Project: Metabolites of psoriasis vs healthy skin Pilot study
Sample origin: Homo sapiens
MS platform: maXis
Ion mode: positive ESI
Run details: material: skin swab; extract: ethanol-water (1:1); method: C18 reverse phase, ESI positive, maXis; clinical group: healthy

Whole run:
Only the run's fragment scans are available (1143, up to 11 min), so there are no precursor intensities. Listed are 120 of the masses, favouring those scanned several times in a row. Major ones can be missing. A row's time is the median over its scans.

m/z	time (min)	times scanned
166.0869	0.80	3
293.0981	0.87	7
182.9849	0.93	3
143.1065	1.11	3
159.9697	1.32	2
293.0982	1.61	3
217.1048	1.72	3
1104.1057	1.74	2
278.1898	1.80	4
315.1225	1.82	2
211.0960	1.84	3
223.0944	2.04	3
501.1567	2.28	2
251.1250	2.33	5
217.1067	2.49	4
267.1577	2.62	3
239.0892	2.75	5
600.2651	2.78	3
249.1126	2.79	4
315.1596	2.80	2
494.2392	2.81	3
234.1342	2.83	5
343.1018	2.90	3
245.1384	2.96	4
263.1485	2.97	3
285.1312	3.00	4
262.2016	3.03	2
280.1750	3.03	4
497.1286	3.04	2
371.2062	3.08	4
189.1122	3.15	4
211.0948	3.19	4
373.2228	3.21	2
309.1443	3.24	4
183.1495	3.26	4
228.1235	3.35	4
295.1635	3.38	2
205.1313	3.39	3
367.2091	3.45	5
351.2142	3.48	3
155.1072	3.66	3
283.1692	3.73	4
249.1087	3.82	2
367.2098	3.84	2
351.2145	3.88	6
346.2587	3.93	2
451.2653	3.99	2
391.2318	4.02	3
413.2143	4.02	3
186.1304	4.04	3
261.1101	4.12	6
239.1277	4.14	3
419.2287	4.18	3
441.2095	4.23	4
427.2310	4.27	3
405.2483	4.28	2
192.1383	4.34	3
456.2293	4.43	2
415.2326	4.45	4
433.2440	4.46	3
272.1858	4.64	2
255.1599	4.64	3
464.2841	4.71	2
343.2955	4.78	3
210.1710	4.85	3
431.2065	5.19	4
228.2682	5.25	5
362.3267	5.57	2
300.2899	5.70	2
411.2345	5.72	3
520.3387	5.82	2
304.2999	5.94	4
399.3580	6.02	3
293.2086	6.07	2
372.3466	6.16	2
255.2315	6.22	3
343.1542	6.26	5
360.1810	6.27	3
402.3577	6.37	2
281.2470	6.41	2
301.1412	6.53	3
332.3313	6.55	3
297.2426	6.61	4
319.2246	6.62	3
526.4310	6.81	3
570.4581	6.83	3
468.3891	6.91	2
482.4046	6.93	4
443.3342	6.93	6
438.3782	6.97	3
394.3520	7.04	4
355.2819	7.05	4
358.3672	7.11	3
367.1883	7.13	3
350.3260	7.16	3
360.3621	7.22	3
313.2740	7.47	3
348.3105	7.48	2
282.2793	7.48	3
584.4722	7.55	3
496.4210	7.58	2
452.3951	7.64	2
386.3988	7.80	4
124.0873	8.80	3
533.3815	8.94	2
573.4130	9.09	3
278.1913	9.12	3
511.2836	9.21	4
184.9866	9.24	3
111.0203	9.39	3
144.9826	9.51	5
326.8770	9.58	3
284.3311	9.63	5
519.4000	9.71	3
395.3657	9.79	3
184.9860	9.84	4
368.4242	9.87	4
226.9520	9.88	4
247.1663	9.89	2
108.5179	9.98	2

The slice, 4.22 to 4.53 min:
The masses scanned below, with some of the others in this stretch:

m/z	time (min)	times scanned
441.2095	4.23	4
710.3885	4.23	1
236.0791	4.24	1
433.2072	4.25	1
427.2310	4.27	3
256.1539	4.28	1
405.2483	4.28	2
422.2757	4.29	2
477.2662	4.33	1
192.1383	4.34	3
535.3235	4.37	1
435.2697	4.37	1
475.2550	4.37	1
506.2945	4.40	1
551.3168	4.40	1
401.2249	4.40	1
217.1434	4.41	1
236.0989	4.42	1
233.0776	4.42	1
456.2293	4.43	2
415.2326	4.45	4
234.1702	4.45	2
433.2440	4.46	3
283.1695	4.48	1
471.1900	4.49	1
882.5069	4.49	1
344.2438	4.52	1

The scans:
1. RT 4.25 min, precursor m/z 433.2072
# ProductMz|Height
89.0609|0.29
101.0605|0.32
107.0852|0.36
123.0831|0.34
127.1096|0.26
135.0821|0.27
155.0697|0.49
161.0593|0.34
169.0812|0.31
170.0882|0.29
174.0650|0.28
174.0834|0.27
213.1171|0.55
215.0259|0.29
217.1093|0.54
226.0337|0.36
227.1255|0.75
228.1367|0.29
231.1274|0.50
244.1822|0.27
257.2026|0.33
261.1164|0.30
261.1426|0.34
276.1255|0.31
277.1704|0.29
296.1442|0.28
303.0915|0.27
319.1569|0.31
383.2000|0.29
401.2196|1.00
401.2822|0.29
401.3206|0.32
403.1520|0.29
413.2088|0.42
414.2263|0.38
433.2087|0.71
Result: The ion is C20H33O10+. This scan alone may not settle the call. Much of the strong signal is not assigned to this ion.

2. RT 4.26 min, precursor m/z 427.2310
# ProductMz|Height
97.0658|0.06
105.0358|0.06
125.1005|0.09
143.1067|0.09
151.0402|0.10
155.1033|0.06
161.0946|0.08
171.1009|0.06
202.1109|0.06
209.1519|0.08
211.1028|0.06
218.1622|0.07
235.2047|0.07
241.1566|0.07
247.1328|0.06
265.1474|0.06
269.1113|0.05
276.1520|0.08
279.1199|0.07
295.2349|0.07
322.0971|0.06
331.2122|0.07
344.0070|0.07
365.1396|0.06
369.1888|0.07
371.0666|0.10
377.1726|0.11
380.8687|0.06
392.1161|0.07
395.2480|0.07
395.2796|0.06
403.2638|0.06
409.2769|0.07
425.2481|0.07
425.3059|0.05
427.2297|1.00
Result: The ion is C20H36NaO8+. This ion alone may not settle the call.

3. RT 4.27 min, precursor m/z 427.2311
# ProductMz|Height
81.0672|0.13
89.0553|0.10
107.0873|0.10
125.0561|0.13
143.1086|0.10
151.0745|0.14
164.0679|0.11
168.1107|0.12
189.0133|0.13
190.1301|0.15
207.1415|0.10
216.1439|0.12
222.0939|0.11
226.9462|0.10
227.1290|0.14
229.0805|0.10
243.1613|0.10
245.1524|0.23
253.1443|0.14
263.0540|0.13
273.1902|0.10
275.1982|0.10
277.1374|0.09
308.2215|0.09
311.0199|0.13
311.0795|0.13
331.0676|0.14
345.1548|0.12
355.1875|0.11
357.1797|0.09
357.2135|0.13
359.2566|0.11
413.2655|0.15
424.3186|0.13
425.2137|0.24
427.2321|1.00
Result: The ion is C20H36NaO8+. This ion alone may not settle the call.

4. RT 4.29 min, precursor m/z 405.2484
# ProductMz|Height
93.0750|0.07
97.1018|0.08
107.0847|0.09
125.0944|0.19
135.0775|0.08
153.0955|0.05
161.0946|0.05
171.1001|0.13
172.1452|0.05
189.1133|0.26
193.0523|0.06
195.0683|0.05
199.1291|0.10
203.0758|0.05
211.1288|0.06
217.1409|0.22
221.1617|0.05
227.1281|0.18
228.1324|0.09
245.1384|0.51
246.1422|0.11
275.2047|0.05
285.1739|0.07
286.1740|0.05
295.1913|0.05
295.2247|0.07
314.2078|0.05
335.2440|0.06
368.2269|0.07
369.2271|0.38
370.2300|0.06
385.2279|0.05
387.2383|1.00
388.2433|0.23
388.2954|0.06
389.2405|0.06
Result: Tentative composition C20H37O8+. This scan alone may not settle the call. Confidence 0.76.
Peaks: 97.1018 = C7H13+; 107.0847 = C8H11+; 227.1281 = C12H19O4+ loss of C8H18O4; 245.1384 = C12H21O5+ loss of C8H16O3; 295.1913 = C17H27O4+; 335.2440 = C17H35O6+ loss of C3H2O2; 369.2271 = C20H33O6+ loss of 2 H2O; 387.2383 = C20H35O7+ loss of H2O

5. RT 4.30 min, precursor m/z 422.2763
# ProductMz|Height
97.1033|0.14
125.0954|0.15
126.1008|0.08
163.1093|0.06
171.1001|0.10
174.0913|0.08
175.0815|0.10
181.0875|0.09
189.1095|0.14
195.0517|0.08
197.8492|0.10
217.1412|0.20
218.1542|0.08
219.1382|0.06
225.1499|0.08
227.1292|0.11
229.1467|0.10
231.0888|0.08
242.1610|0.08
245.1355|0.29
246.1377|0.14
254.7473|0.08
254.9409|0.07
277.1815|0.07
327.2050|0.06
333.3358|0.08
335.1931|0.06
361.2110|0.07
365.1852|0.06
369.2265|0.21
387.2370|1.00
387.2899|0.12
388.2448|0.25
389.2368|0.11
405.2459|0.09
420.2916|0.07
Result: Tentative composition C20H40NO8+.
Peaks: 125.0954 = C8H13O+; 174.0913 = C11H12NO+; 218.1542 = C14H20NO+; 219.1382 = C14H19O2+; 229.1467 = C15H19NO+•; 369.2265 = C20H33O6+ loss of 2 H2O + NH3; 387.2370 = C20H35O7+ loss of H2O + NH3

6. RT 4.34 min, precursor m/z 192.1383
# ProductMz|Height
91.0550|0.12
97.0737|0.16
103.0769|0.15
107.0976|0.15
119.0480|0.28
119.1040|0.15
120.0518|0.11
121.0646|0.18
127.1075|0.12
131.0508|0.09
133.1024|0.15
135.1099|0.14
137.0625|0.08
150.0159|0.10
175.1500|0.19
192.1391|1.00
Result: The ion is C12H18NO+.

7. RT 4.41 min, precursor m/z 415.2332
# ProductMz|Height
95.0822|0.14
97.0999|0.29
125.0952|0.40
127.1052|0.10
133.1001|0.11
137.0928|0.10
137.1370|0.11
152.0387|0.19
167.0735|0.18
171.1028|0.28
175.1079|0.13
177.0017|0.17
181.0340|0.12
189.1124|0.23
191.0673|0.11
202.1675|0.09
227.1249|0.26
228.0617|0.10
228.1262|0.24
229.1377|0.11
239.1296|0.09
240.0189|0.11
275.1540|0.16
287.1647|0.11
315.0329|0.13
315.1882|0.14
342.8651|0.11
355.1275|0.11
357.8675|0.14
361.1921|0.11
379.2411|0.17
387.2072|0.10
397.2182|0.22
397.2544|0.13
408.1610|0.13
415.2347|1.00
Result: Tentative composition C21H35O8+.

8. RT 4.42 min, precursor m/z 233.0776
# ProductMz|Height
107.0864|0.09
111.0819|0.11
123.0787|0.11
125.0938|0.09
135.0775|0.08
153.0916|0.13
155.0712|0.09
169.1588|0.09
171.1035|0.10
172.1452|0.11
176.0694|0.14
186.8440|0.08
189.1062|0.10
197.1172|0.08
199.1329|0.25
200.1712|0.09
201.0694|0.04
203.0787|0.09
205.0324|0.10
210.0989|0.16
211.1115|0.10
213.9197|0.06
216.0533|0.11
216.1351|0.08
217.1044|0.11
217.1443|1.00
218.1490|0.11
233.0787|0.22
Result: By mass alone: 153.0916 C9H13O2+.

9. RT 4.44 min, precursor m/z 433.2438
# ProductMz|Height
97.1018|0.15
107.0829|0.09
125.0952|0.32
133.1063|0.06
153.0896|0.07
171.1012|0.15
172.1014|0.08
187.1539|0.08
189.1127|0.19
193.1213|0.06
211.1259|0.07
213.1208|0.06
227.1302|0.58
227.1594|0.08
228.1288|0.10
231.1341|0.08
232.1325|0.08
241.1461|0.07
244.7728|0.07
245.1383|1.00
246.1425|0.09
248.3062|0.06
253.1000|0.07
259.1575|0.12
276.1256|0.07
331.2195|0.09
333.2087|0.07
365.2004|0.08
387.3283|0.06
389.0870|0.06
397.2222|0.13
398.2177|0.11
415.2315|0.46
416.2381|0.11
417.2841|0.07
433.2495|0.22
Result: Tentative composition C21H37O9+.
Peaks: 97.1018 = C7H13+; 125.0952 = C8H13O+; 171.1012 = C9H15O3+; 189.1127 = C9H17O4+; 193.1213 = C12H17O2+; 245.1383 = C12H21O5+ loss of C9H16O4; 397.2222 = C21H33O7+ loss of 2 H2O; 415.2315 = C21H35O8+ loss of H2O

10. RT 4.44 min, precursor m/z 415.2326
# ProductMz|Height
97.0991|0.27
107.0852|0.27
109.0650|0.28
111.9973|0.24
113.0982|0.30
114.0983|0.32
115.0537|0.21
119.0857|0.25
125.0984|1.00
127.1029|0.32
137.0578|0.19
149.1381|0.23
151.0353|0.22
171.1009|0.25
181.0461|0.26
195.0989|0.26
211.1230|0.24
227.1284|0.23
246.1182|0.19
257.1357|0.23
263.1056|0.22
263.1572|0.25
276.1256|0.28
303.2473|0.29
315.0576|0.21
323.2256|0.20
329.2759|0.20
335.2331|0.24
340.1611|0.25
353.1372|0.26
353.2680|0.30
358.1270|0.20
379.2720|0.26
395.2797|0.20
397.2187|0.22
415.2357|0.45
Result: Tentative composition C21H35O8+. This scan alone may not settle the call. Much of the strong signal is not assigned to this ion.

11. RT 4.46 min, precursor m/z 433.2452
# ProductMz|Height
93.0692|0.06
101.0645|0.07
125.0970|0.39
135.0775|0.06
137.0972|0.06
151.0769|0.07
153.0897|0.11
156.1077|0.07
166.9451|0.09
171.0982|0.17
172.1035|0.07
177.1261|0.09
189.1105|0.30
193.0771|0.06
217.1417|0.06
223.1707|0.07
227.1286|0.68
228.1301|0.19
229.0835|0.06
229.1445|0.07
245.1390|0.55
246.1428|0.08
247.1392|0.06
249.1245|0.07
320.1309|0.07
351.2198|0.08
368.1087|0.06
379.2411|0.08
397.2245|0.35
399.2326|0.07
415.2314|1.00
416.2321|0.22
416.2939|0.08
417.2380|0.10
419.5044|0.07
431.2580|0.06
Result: Tentative composition C21H37O9+.
Peaks: 93.0692 = C7H9+; 125.0970 = C8H13O+; 227.1286 = C12H19O4+; 245.1390 = C12H21O5+ loss of C9H16O4; 415.2314 = C21H35O8+ loss of H2O

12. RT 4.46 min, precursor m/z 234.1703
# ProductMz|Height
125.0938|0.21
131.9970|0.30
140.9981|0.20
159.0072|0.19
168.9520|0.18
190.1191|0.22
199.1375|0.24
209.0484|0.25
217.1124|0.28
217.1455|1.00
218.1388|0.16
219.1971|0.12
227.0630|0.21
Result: Tentative composition C11H24NO4+. Much of the strong signal is not assigned to this ion.

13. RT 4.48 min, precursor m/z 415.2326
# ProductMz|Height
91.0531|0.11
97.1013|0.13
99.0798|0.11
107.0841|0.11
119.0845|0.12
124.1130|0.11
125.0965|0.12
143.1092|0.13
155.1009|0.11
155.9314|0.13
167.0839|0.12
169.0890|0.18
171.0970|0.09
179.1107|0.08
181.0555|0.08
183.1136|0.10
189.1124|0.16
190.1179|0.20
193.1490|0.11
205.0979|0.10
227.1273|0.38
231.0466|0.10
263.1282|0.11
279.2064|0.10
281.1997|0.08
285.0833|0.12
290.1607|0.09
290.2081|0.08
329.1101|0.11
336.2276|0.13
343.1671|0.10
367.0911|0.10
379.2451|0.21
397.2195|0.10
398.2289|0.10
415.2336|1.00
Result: Tentative composition C21H35O8+. This scan alone may not settle the call.

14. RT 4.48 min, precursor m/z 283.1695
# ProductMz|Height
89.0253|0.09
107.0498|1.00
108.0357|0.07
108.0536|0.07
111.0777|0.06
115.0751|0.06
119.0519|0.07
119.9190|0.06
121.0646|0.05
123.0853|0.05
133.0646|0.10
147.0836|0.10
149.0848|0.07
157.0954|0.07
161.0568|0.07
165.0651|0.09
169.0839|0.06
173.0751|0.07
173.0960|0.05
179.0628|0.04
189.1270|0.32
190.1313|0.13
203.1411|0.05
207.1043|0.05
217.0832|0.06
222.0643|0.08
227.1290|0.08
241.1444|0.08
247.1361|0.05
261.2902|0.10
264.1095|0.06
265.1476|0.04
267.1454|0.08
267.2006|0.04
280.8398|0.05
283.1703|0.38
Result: The ion is C19H23O2+. Confidence 0.92.
Peaks: 107.0498 = C7H7O+ loss of C12H16O; 115.0751 = C6H11O2+ loss of C13H12; 121.0646 = C8H9O+ loss of C11H14O; 133.0646 = C9H9O+ loss of C10H14O; 173.0960 = C12H13O+ loss of C7H10O; 189.1270 = C13H17O+ loss of C6H6O; 283.1703 = precursor

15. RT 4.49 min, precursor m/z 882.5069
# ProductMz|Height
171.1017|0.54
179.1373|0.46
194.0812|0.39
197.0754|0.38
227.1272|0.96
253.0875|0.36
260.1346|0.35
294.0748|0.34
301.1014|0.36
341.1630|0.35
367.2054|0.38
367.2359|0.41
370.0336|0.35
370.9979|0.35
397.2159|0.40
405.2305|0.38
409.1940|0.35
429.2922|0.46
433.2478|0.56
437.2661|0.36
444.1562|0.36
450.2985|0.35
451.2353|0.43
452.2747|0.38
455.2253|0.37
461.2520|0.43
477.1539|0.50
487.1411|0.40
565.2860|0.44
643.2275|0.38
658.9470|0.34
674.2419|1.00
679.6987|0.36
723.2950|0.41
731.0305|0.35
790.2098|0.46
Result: The ion is C42H76NO18+. Confidence 0.96. Class: Glycerolipids. This ion alone may not settle the call.
Peaks: 171.1017 = C9H15O3+; 194.0812 = C10H12NO3+; 227.1272 = C12H19O4+; 253.0875 = C19H11N+•; 294.0748 = C17H12NO4+; 301.1014 = C24H13+; 341.1630 = C20H23NO4+•; 367.2054 = C27H27O+; 367.2359 = C20H33NO5+•; 370.9979 = C9H9NO15+•; 397.2159 = C28H29O2+; 405.2305 = C26H31NO3+•; 409.1940 = C32H25+; 444.1562 = C27H24O6+•; 450.2985 = C29H40NO3+; 451.2353 = C27H33NO5+•; 455.2253 = C33H29NO+•; 461.2520 = C26H37O7+; 477.1539 = C27H25O8+; 565.2860 = C26H45O13+

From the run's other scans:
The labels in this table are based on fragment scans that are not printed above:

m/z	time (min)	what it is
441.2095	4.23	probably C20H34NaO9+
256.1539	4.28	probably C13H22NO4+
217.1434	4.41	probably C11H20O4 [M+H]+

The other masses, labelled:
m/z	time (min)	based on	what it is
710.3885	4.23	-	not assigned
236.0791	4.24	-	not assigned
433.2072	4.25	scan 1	probably C20H33O10+ (the spectrum may be mixed)
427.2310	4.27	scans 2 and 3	probably C20H36NaO8+
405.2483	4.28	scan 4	tentatively C20H37O8+
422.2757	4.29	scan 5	tentatively C20H40NO8+
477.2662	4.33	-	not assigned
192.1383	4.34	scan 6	probably C12H18NO+
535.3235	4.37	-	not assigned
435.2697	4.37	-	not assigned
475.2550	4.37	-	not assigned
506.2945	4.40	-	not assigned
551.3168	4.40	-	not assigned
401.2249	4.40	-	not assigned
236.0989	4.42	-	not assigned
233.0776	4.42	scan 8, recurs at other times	not assigned (perhaps background, or a peak's tail)
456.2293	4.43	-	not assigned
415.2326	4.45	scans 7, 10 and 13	tentatively C21H35O8+
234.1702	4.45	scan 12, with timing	probably [M+NH4]+ of the molecule that gives 217.1434 (C11H20O4)
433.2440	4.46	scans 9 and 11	tentatively C21H37O9+
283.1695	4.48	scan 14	C19H23O2+
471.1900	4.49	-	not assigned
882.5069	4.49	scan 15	probably C42H76NO18+
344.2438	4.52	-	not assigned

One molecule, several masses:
- At 4.41 min, 2 masses probably come from one molecule, C11H20O4: 217.1434 [M+H]+ and 234.1702 [M+NH4]+.